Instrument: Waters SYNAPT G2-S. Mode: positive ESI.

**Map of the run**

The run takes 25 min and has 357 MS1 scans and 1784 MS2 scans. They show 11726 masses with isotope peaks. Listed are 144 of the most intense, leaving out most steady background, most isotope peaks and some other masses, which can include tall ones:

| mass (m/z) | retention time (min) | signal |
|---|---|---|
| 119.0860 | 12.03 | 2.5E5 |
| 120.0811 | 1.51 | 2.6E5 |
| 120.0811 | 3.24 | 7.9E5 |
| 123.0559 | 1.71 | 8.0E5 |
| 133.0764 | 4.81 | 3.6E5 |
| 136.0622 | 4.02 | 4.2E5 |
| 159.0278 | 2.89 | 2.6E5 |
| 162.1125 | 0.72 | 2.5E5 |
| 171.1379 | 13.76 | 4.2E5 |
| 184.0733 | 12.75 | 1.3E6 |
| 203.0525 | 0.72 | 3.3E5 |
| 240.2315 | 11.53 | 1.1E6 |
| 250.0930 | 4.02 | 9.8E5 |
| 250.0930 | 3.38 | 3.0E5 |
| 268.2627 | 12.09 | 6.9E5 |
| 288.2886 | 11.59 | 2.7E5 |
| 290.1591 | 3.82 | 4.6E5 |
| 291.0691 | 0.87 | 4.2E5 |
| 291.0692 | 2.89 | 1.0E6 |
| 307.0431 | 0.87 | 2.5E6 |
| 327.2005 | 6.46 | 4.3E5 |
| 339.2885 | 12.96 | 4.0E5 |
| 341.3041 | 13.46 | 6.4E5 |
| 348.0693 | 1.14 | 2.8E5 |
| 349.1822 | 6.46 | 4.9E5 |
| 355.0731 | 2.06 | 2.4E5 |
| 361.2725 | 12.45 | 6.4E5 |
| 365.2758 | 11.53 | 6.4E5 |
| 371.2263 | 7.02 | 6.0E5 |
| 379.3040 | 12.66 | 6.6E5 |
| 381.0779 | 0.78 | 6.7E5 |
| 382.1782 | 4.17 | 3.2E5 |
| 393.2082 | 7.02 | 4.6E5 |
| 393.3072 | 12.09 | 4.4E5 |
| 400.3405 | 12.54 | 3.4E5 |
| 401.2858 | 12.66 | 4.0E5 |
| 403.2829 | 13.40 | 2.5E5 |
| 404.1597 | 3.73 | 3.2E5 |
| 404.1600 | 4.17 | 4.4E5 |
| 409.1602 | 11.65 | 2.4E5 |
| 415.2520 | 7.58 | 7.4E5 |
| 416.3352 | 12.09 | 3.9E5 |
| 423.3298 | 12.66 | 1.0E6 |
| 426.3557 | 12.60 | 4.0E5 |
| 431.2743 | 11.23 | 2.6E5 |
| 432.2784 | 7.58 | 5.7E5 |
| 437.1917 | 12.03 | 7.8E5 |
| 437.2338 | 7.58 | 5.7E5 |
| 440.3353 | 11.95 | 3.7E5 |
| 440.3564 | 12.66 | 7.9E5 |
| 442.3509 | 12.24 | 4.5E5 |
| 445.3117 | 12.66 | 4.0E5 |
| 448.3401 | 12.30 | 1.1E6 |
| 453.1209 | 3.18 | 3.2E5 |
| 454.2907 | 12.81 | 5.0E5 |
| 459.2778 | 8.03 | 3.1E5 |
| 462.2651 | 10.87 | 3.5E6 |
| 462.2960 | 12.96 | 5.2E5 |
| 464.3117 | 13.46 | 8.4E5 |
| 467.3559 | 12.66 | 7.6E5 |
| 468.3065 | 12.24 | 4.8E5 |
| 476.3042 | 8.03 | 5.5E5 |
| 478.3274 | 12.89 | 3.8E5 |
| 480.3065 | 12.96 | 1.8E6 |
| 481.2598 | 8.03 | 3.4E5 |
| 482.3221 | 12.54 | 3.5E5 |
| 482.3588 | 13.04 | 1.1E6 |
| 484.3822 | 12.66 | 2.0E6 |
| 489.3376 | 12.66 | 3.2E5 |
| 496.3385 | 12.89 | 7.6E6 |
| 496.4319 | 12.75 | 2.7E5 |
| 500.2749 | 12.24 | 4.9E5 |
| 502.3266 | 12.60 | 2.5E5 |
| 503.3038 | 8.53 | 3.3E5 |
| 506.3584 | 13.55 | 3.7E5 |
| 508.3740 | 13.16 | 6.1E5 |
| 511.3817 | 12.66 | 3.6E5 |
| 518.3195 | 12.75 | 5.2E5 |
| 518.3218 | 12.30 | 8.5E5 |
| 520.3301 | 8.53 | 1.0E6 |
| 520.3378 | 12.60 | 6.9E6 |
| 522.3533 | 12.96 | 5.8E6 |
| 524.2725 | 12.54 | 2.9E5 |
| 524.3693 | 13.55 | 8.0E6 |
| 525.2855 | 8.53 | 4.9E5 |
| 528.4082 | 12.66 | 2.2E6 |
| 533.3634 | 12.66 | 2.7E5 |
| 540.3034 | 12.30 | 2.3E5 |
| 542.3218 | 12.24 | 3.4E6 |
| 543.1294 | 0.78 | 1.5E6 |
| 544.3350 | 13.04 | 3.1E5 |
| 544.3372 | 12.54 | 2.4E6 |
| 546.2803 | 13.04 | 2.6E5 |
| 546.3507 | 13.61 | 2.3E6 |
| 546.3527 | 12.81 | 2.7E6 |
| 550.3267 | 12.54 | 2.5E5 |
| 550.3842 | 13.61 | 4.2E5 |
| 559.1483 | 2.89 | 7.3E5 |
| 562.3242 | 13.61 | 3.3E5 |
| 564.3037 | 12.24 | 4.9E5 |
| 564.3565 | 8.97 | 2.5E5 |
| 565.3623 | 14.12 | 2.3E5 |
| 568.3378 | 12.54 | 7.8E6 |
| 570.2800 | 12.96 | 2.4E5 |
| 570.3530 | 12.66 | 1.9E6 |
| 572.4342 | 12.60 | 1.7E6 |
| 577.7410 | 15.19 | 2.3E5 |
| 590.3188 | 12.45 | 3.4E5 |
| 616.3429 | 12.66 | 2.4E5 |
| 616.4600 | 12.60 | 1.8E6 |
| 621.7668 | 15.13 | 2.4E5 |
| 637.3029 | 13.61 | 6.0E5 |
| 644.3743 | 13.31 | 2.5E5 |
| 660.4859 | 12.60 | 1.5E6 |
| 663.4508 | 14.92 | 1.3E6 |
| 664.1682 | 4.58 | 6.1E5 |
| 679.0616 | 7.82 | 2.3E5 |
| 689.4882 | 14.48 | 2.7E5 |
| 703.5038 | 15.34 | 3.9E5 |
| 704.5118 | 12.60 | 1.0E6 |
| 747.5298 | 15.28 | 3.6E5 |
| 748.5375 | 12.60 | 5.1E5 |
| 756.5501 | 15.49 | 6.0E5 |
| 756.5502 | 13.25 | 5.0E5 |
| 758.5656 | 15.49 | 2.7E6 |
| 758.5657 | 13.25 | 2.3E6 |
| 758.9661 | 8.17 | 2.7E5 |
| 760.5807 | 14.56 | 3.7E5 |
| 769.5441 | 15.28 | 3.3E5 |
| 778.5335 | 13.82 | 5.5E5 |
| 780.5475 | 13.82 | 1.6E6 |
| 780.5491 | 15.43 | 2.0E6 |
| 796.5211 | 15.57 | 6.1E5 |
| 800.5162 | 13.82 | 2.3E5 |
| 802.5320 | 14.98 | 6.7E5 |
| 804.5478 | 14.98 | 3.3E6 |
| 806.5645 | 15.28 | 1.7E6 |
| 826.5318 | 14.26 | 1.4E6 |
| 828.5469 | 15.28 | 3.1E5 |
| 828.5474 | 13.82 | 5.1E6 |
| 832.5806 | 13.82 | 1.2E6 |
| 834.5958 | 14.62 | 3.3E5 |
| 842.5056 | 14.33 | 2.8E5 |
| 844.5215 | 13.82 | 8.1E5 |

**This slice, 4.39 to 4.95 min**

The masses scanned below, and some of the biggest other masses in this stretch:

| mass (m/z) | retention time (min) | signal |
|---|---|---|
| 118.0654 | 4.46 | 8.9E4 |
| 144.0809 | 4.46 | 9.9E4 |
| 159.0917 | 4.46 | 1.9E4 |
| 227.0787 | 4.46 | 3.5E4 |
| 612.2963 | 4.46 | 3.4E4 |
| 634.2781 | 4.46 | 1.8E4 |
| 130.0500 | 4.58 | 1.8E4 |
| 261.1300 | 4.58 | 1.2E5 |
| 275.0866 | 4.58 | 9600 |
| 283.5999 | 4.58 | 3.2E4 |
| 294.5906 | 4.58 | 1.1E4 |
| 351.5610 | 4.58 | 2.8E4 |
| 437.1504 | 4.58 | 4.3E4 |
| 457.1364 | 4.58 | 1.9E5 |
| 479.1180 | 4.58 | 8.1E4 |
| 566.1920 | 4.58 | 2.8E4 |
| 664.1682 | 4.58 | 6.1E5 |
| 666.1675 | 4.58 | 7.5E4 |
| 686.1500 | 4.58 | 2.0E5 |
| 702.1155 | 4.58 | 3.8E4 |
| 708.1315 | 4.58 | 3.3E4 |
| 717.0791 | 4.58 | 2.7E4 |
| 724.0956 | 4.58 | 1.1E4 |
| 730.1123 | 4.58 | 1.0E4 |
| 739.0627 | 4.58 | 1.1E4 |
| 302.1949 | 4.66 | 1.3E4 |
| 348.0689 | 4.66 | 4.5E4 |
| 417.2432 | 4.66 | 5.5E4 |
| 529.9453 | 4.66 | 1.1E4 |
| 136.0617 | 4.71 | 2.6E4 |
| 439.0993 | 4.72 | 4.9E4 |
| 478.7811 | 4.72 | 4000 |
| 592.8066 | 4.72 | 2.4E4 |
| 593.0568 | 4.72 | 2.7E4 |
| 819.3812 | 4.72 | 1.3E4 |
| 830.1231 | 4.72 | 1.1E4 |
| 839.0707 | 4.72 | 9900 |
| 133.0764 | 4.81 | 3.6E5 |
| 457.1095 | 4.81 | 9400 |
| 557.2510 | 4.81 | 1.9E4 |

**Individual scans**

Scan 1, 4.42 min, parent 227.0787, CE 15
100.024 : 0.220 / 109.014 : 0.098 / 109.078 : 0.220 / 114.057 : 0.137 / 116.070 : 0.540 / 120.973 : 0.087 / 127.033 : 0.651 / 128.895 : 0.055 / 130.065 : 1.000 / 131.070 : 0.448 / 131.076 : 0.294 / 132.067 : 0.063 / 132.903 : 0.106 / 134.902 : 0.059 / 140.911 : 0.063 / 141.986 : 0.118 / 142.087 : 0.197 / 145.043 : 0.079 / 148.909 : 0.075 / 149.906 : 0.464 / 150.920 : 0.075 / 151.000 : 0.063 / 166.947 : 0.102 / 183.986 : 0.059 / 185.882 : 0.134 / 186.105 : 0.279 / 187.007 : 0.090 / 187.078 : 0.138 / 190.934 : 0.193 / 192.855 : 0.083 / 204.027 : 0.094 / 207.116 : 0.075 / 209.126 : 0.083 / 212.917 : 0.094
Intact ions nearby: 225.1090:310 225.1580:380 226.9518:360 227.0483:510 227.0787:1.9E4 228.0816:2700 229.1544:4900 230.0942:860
Ion formula probably C11H12N2NaO2+. Another ion of the same compound would help confirm this. Some main peaks are unassigned, so the spectrum may be mixed.

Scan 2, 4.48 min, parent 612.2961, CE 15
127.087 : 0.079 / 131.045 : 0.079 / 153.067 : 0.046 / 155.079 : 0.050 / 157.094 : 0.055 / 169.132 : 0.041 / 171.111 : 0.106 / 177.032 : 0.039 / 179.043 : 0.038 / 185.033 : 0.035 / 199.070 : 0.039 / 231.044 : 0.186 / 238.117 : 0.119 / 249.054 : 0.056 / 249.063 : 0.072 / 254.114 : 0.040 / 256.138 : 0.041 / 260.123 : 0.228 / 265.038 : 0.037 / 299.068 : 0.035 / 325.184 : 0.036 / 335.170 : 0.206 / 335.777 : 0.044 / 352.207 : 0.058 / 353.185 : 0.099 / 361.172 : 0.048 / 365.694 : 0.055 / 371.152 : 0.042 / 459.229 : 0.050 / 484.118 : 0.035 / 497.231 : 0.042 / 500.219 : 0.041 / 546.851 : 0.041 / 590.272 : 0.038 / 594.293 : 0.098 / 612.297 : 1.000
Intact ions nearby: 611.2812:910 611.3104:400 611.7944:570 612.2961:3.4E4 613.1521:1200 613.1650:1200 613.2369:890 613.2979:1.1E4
Low-mass fragments fit 127.087 C6H11N2O+.

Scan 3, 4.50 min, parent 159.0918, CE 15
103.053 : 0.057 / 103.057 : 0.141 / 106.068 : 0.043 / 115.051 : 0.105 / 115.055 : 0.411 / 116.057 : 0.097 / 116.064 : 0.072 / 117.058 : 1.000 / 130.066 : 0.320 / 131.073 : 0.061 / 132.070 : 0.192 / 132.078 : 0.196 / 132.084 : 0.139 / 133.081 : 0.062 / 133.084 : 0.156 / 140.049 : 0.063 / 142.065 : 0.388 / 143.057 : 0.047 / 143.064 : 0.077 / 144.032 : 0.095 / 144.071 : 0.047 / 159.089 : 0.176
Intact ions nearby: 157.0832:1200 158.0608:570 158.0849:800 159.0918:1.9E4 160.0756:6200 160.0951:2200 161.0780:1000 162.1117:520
C10H11N2+; most likely C10H10N2 as [M+H]+. No structure assigned. (p = 0.80).
Ranked candidates for C10H10N2 [M+H]+:
  Nicotyrine, Cn1cccc1-c1cccnc1: 0.12
  1,5-Naphthalenediamine, Nc1cccc2c(N)cccc12: 0.06
  2-methyl-8-quinolinamine, Cc1ccc2cccc(N)c2n1: 0.04
  other: 0.78
Peak assignments:
  142.065 C10H8N+ loss of NH3
  130.066 C9H8N+ loss of CH3N
  117.058 C8H7N+•
  115.055 C9H7+ loss of CH4N2

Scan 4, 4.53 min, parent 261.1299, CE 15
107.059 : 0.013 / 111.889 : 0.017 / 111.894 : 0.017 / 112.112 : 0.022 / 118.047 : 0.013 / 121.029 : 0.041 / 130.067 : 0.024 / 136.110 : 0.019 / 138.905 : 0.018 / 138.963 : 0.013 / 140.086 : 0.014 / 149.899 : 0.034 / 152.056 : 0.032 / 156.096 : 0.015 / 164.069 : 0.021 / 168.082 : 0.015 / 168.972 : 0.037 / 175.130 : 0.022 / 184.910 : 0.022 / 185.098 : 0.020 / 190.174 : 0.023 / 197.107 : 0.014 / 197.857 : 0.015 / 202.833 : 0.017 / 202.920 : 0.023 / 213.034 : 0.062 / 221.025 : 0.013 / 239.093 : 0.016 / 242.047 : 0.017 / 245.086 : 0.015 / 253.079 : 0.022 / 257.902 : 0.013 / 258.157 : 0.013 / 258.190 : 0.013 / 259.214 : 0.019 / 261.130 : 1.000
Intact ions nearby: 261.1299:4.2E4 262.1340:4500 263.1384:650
Ion formula C16H21OS+; adduct and structure open. Possibly formed in the source.

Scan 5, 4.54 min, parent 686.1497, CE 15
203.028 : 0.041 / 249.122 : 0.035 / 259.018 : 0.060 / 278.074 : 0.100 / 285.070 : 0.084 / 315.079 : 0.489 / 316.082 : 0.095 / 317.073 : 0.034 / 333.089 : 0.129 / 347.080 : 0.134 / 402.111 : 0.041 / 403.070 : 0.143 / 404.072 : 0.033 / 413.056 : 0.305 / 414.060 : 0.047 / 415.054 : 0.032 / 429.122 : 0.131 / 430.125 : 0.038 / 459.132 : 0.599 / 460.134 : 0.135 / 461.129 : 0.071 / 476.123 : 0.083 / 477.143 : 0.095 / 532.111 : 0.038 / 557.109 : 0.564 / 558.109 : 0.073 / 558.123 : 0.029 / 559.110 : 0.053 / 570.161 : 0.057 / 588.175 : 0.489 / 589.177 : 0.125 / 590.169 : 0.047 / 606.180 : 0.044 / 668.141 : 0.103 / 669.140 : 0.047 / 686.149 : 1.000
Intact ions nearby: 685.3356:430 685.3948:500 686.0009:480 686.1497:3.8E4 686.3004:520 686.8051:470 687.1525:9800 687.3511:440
Neutral losses: H2O to 668.141, H3PO4 to 588.175, C5H7NO3 to 557.109.

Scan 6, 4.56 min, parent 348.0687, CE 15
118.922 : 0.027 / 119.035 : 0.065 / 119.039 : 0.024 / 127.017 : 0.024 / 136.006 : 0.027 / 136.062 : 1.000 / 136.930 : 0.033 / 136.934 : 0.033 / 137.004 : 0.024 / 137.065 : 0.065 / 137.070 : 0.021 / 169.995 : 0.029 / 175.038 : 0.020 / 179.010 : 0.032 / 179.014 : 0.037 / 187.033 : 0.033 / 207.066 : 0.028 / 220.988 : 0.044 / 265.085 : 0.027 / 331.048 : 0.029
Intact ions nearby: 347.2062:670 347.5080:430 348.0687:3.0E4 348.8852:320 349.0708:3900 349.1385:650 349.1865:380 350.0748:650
adenosine 5'-monophosphate, Nc1ncnc2c1ncn2C1OC(COP(=O)(O)O)C(O)C1O or a close isomer (C10H14N5O7P, [M+H]+). (p = 0.93).
Ranked candidates for C10H14N5O7P [M+H]+:
  adenosine 5'-monophosphate, Nc1ncnc2c1ncn2C1OC(COP(=O)(O)O)C(O)C1O: 0.30
  3'-AMP, Nc1ncnc2c1ncn2C1OC(CO)C(OP(=O)(O)O)C1O: 0.11
  2'-Adenylic acid, Nc1ncnc2c1ncn2C1OC(CO)C(O)C1OP(=O)(O)O: 0.06
  Nc1ncnc2c1ncn2C1OC(CO)C2OP(O)(O)(O)OC21: 0.06
  Nc1ncnc2c1ncn2C1(P(=O)(O)O)OC(CO)C(O)C1O: 0.05
  other: 0.42
Peak assignments:
  136.062 C5H6N5+

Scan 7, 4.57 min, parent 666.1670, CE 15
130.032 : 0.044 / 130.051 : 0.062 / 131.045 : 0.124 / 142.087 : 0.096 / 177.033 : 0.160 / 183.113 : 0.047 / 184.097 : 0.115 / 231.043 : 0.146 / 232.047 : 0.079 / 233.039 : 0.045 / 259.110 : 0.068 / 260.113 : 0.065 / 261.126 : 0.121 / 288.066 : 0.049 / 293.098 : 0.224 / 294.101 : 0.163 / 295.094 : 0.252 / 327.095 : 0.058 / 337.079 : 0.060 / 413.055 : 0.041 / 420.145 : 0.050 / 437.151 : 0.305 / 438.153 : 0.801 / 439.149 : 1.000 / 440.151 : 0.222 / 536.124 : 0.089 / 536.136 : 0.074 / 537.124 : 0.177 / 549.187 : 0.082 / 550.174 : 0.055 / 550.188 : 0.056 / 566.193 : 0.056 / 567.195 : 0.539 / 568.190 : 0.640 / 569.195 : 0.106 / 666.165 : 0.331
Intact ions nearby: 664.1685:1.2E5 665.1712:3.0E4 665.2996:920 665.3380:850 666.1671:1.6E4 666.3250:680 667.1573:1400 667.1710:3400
Low-mass fragments fit 142.087 C7H12NO2+, 130.051 C5H8NO3+.

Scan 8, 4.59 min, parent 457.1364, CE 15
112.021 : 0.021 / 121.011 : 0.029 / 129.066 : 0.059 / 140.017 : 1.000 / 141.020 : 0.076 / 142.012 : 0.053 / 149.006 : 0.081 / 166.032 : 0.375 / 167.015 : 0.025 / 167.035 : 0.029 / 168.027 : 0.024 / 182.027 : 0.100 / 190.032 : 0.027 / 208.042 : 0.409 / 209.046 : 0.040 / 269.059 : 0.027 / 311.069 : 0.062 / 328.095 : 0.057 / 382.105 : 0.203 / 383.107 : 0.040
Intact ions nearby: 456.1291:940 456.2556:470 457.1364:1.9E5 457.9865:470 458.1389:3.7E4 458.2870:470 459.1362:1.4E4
Tentatively acetaminophen glutathione conjugate, CC(=O)Nc1ccc(O)c(SCC(NC(=O)CCC(N)C(=O)O)C(=O)NCC(=O)O)c1 or a related isomer (C18H24N4O8S, [M+H]+). (p = 0.53). Likely class: Carboxylic acids and derivatives.
Ranked candidates for C18H24N4O8S [M+H]+:
  acetaminophen glutathione conjugate, CC(=O)Nc1ccc(O)c(SCC(NC(=O)CCC(N)C(=O)O)C(=O)NCC(=O)O)c1: 0.43
  other: 0.57
Peak assignments:
  328.095 C13H18N3O5S+
  311.069 C13H15N2O5S+
  208.042 C10H10NO2S+
  182.027 C8H8NO2S+
  166.032 C8H8NOS+
  149.006 C8H5OS+
  140.017 C6H6NOS+
  129.066 C5H9N2O2+

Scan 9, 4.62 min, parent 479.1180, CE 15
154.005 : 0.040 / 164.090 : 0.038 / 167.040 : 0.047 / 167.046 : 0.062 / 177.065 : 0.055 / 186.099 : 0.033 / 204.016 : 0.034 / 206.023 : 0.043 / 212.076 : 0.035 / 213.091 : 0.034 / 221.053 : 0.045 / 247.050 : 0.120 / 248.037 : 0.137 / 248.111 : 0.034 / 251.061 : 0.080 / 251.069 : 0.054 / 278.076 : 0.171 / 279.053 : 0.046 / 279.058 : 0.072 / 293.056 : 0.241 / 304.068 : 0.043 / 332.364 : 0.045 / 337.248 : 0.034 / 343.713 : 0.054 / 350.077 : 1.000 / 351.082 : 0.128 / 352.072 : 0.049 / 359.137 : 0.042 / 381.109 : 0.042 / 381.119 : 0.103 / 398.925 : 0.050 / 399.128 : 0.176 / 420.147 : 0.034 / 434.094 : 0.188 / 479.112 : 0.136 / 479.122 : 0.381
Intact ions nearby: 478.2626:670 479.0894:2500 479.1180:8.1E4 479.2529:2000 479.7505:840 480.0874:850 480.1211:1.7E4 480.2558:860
Appears at about the same time as scan 8, and the two masses fit one molecule, C18H24N4O8S, as [M+H]+ there and [M+Na]+ here. Tentatively acetaminophen glutathione conjugate, CC(=O)Nc1ccc(O)c(SCC(NC(=O)CCC(N)C(=O)O)C(=O)NCC(=O)O)c1 or a related isomer (C18H24N4O8S, [M+Na]+). (p = 0.67). Likely class: Carboxylic acids and derivatives. Another ion of the same compound would help confirm this.
Peak assignments:
  479.122 C18H24N4NaO8S+ (precursor)
  399.128 C17H20N4NaO6+ loss of CH4O2S
  381.119 C14H22N4NaO5S+ loss of C4H2O3
  206.023 C5H8N3O4S+

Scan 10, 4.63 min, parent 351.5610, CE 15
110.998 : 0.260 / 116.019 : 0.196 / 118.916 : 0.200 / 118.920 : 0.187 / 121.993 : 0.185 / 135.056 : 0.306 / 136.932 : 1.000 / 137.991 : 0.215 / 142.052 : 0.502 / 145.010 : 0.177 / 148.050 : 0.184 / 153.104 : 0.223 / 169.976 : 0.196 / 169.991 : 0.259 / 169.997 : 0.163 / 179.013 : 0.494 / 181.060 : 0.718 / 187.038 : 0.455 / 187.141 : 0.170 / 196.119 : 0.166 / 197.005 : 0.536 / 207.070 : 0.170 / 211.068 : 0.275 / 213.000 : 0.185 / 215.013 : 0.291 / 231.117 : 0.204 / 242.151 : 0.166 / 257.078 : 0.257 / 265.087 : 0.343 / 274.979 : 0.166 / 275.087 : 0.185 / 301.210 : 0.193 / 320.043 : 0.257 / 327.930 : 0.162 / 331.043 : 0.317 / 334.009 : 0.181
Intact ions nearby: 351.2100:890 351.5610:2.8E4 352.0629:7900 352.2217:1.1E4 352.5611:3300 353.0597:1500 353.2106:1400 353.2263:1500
Unknown. The spectrum may be mixed.

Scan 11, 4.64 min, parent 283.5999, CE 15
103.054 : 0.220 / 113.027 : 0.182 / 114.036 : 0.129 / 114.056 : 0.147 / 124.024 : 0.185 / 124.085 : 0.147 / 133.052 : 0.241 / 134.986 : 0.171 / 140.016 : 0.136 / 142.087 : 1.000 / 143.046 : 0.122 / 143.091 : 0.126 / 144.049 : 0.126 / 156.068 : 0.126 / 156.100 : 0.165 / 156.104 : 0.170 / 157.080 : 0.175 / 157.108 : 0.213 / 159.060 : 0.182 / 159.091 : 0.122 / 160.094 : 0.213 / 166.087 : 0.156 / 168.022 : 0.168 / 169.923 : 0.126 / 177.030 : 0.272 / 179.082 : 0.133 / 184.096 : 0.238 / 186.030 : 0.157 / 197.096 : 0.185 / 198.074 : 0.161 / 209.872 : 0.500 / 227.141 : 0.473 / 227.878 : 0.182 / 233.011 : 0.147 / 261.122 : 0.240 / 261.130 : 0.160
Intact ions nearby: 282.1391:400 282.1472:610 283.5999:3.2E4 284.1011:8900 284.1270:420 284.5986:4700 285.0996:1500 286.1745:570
Not annotated.

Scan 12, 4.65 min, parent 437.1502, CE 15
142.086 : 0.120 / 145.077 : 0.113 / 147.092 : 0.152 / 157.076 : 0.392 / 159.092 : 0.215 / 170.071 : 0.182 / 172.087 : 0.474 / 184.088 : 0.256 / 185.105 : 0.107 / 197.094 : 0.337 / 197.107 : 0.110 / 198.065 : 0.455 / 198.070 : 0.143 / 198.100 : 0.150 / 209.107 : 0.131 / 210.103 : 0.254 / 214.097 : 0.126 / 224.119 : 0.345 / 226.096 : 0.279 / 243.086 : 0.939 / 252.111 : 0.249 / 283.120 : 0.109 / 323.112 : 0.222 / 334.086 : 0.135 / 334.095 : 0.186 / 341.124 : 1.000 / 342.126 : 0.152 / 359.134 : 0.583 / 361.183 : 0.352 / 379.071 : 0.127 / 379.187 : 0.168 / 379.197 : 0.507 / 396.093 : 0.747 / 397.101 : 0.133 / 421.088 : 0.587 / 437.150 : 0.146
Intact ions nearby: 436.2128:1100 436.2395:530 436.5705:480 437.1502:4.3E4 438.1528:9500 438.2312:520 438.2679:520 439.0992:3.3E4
Low-mass fragments fit 172.087 C10H10N3+, 170.071 C10H8N3+, 159.092 C10H11N2+, 157.076 C10H9N2+, 147.092 C9H11N2+. Possible markers: 159.092 (tryptophan immonium).

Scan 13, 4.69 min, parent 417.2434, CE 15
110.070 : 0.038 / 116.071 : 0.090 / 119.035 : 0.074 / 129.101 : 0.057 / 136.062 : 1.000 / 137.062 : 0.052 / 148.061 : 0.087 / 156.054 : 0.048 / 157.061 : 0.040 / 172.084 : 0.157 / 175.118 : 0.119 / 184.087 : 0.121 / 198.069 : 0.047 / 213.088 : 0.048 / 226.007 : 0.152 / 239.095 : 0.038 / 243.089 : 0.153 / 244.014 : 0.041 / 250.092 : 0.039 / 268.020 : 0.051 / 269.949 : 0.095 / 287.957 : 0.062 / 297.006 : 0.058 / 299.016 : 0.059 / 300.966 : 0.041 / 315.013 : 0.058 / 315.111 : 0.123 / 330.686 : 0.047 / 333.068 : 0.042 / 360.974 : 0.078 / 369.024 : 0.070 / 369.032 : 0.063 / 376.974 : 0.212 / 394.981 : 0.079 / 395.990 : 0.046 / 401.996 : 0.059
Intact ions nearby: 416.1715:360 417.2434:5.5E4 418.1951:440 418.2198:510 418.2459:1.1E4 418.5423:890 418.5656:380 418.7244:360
C17H33N6O6+; most likely C17H32N6O6 as [M+H]+. No structure assigned. (p = 0.92). Likely class: Polypeptides. A better scan would help confirm this.
Peak assignments:
  243.089 C14H13NO3+•
  213.088 C10H9N6+
  184.087 C11H10N3+
  157.061 C6H9N2O3+
  136.062 C5H6N5+
  119.035 C5H3N4+
  116.071 C5H10NO2+

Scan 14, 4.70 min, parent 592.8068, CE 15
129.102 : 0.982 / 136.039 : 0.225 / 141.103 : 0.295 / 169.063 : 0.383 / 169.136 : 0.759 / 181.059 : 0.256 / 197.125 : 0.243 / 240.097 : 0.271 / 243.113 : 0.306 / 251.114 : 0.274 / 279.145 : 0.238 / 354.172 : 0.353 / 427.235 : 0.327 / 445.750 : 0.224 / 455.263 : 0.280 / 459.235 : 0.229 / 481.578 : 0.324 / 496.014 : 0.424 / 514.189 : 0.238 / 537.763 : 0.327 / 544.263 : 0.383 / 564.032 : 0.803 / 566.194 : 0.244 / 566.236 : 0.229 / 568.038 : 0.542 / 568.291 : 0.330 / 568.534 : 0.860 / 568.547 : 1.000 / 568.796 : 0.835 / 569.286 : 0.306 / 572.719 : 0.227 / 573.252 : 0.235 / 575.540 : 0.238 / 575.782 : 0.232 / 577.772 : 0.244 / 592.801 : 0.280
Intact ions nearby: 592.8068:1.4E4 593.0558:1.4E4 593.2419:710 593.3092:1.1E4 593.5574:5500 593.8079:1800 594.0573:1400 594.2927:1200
Low-mass fragments fit 141.103 C7H13N2O+. The spectrum may be mixed.

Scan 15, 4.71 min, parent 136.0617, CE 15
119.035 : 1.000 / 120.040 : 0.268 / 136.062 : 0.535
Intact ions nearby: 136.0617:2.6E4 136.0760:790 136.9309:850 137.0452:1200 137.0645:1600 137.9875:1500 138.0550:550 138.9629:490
Ion formula C5H6N5+; adduct and structure open. (p = 0.92).
Peak assignments:
  136.062 C5H6N5+ (precursor)
  119.035 C5H3N4+ loss of NH3

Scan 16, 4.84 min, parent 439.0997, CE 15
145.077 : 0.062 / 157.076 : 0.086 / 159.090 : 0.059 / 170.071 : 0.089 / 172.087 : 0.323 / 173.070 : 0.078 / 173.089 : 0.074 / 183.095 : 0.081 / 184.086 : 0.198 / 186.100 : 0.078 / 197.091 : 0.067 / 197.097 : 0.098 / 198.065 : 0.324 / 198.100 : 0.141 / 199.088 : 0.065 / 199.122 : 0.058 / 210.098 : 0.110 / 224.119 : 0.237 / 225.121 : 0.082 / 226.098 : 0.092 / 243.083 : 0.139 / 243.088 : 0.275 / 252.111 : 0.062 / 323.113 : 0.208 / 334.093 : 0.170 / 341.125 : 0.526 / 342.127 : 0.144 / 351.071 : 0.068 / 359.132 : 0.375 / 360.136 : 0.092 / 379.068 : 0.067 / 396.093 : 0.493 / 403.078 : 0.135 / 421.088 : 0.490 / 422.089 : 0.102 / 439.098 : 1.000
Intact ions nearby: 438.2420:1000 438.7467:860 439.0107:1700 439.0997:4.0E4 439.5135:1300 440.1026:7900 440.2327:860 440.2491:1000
Neutral losses: H3PO4 to 341.125. Low-mass fragments fit 172.087 C10H10N3+, 170.071 C10H8N3+, 157.076 C10H9N2+.

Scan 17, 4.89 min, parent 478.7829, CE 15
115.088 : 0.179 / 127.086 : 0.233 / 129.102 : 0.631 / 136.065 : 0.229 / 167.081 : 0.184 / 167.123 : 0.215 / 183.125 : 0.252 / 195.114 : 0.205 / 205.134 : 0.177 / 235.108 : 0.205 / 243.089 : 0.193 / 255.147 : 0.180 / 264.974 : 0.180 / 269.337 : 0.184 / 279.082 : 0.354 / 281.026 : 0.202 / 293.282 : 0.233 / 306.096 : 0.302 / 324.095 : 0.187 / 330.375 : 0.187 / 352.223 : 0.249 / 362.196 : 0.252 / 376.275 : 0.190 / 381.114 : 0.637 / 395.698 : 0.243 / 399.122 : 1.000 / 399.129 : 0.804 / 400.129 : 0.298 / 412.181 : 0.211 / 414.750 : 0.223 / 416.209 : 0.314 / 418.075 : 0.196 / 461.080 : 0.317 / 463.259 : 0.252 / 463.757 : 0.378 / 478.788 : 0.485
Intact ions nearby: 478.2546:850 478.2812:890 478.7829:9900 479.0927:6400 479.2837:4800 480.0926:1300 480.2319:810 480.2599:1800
Low-mass fragments fit 129.102 C6H13N2O+. The spectrum may be mixed.

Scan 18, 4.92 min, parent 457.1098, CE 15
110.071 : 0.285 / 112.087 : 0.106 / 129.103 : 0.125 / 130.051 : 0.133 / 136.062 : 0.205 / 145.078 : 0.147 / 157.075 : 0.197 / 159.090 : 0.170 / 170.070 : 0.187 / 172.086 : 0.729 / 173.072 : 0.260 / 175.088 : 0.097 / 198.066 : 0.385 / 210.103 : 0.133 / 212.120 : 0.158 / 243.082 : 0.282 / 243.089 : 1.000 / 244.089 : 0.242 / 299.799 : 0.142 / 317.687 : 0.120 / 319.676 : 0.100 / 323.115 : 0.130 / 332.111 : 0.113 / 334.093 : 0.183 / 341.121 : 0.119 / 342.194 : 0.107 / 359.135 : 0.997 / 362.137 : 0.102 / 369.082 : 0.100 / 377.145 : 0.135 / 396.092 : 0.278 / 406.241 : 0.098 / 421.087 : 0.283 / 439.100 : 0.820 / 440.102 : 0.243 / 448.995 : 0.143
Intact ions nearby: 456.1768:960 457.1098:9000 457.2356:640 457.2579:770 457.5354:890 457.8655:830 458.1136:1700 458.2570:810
Tentatively flavin mononucleotide, Cc1cc2nc3c(O)nc(=O)nc-3n(CC(O)C(O)C(O)COP(=O)(O)O)c2cc1C (C17H21N4O9P, [M+H]+). (p = 0.68) Likely class: Pteridines and derivatives. The spectrum may be mixed.
Ranked candidates for C17H21N4O9P [M+H]+:
  flavin mononucleotide, Cc1cc2nc3c(O)nc(=O)nc-3n(CC(O)C(O)C(O)COP(=O)(O)O)c2cc1C: 0.68
  Cc1ccc2c(nc3c(=O)[nH]c(=O)nc-3n2CC(O)C(O)C(O)COP(=O)(O)O)c1C: 0.11
  Cc1cc2nc3c(=O)[nH]c(=O)nc-3n(CC(O)C(OP(=O)(O)O)C(O)CO)c2cc1C: 0.08
  Cc1cc2nc3c(=O)[nH]c(=O)nc-3n(CC(O)C(O)C(CO)OP(=O)(O)O)c2cc1C: 0.06
  Cc1cc2nc3c(=O)n(P(=O)(O)O)c(=O)nc-3n(CC(O)C(O)C(O)CO)c2cc1C: 0.03
  other: 0.04
Peak assignments:
  439.100 C17H20N4O8P+ loss of H2O
  377.145 C17H21N4O6+ loss of HPO3
  362.137 C17H20N3O6+ loss of H2NO3P
  359.135 C17H19N4O5+ loss of H3PO4
  323.115 C15H20N2O4P+
  243.089 C10H16N2O3P+
  210.103 C13H12N3+
  198.066 C11H8N3O+
  172.086 C3H15N3O3P+
  170.070 C3H13N3O3P+
  157.075 C10H9N2+
  130.051 C5H8NO3+
  129.103 C6H13N2O+
  112.087 C5H10N3+
  110.071 C5H8N3+

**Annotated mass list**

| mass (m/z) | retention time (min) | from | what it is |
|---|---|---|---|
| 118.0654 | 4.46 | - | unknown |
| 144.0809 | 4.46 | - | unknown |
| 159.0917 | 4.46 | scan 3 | probably C10H10N2 [M+H]+ |
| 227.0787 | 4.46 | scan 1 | tentatively C11H12N2NaO2+ (the spectrum may be mixed) |
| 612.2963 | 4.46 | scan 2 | unknown |
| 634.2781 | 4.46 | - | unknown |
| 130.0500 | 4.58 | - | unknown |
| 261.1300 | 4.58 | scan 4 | probably C16H21OS+, in a PEG-type series, so probably a contaminant |
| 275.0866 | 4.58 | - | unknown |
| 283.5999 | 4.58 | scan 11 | unknown |
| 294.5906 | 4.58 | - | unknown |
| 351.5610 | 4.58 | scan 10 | unknown |
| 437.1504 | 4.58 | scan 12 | unknown |
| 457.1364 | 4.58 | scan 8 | tentatively acetaminophen glutathione conjugate or an isomer, C18H24N4O8S [M+H]+ |
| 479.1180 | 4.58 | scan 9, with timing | probably [M+Na]+ of the molecule that gives 457.1364 (tentatively acetaminophen glutathione conjugate or an isomer) |
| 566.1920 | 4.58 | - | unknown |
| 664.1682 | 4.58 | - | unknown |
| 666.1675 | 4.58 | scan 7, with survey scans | probably an isotope peak of 664.1682 |
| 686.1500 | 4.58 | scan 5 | unknown |
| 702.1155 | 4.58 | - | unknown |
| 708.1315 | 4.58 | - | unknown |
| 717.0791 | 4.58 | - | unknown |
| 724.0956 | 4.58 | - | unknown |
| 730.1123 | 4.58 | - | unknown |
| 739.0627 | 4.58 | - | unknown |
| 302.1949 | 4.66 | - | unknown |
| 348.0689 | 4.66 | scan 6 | adenosine 5'-monophosphate or an isomer, C10H14N5O7P [M+H]+ |
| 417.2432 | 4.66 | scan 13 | probably C17H32N6O6 [M+H]+ |
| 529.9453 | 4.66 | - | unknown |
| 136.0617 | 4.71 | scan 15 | C5H6N5+ |
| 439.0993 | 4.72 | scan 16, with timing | probably [M+H-H2O]+ of the molecule that gives 457.1095 (tentatively flavin mononucleotide) |
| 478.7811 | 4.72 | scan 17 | unknown |
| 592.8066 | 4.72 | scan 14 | unknown |
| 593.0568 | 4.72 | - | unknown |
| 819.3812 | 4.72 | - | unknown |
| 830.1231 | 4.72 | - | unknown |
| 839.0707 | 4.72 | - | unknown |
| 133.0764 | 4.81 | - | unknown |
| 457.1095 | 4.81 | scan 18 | tentatively flavin mononucleotide, C17H21N4O9P [M+H]+ (the spectrum may be mixed) |
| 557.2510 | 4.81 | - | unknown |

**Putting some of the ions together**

- At 4.58 min, 2 masses probably come from one molecule, tentatively acetaminophen glutathione conjugate or an isomer (C18H24N4O8S): 457.1364 [M+H]+ and 479.1180 [M+Na]+.
- At 4.81 min, 2 masses probably come from one molecule, tentatively flavin mononucleotide (C17H21N4O9P): 457.1095 [M+H]+ and 439.0993 [M+H-H2O]+.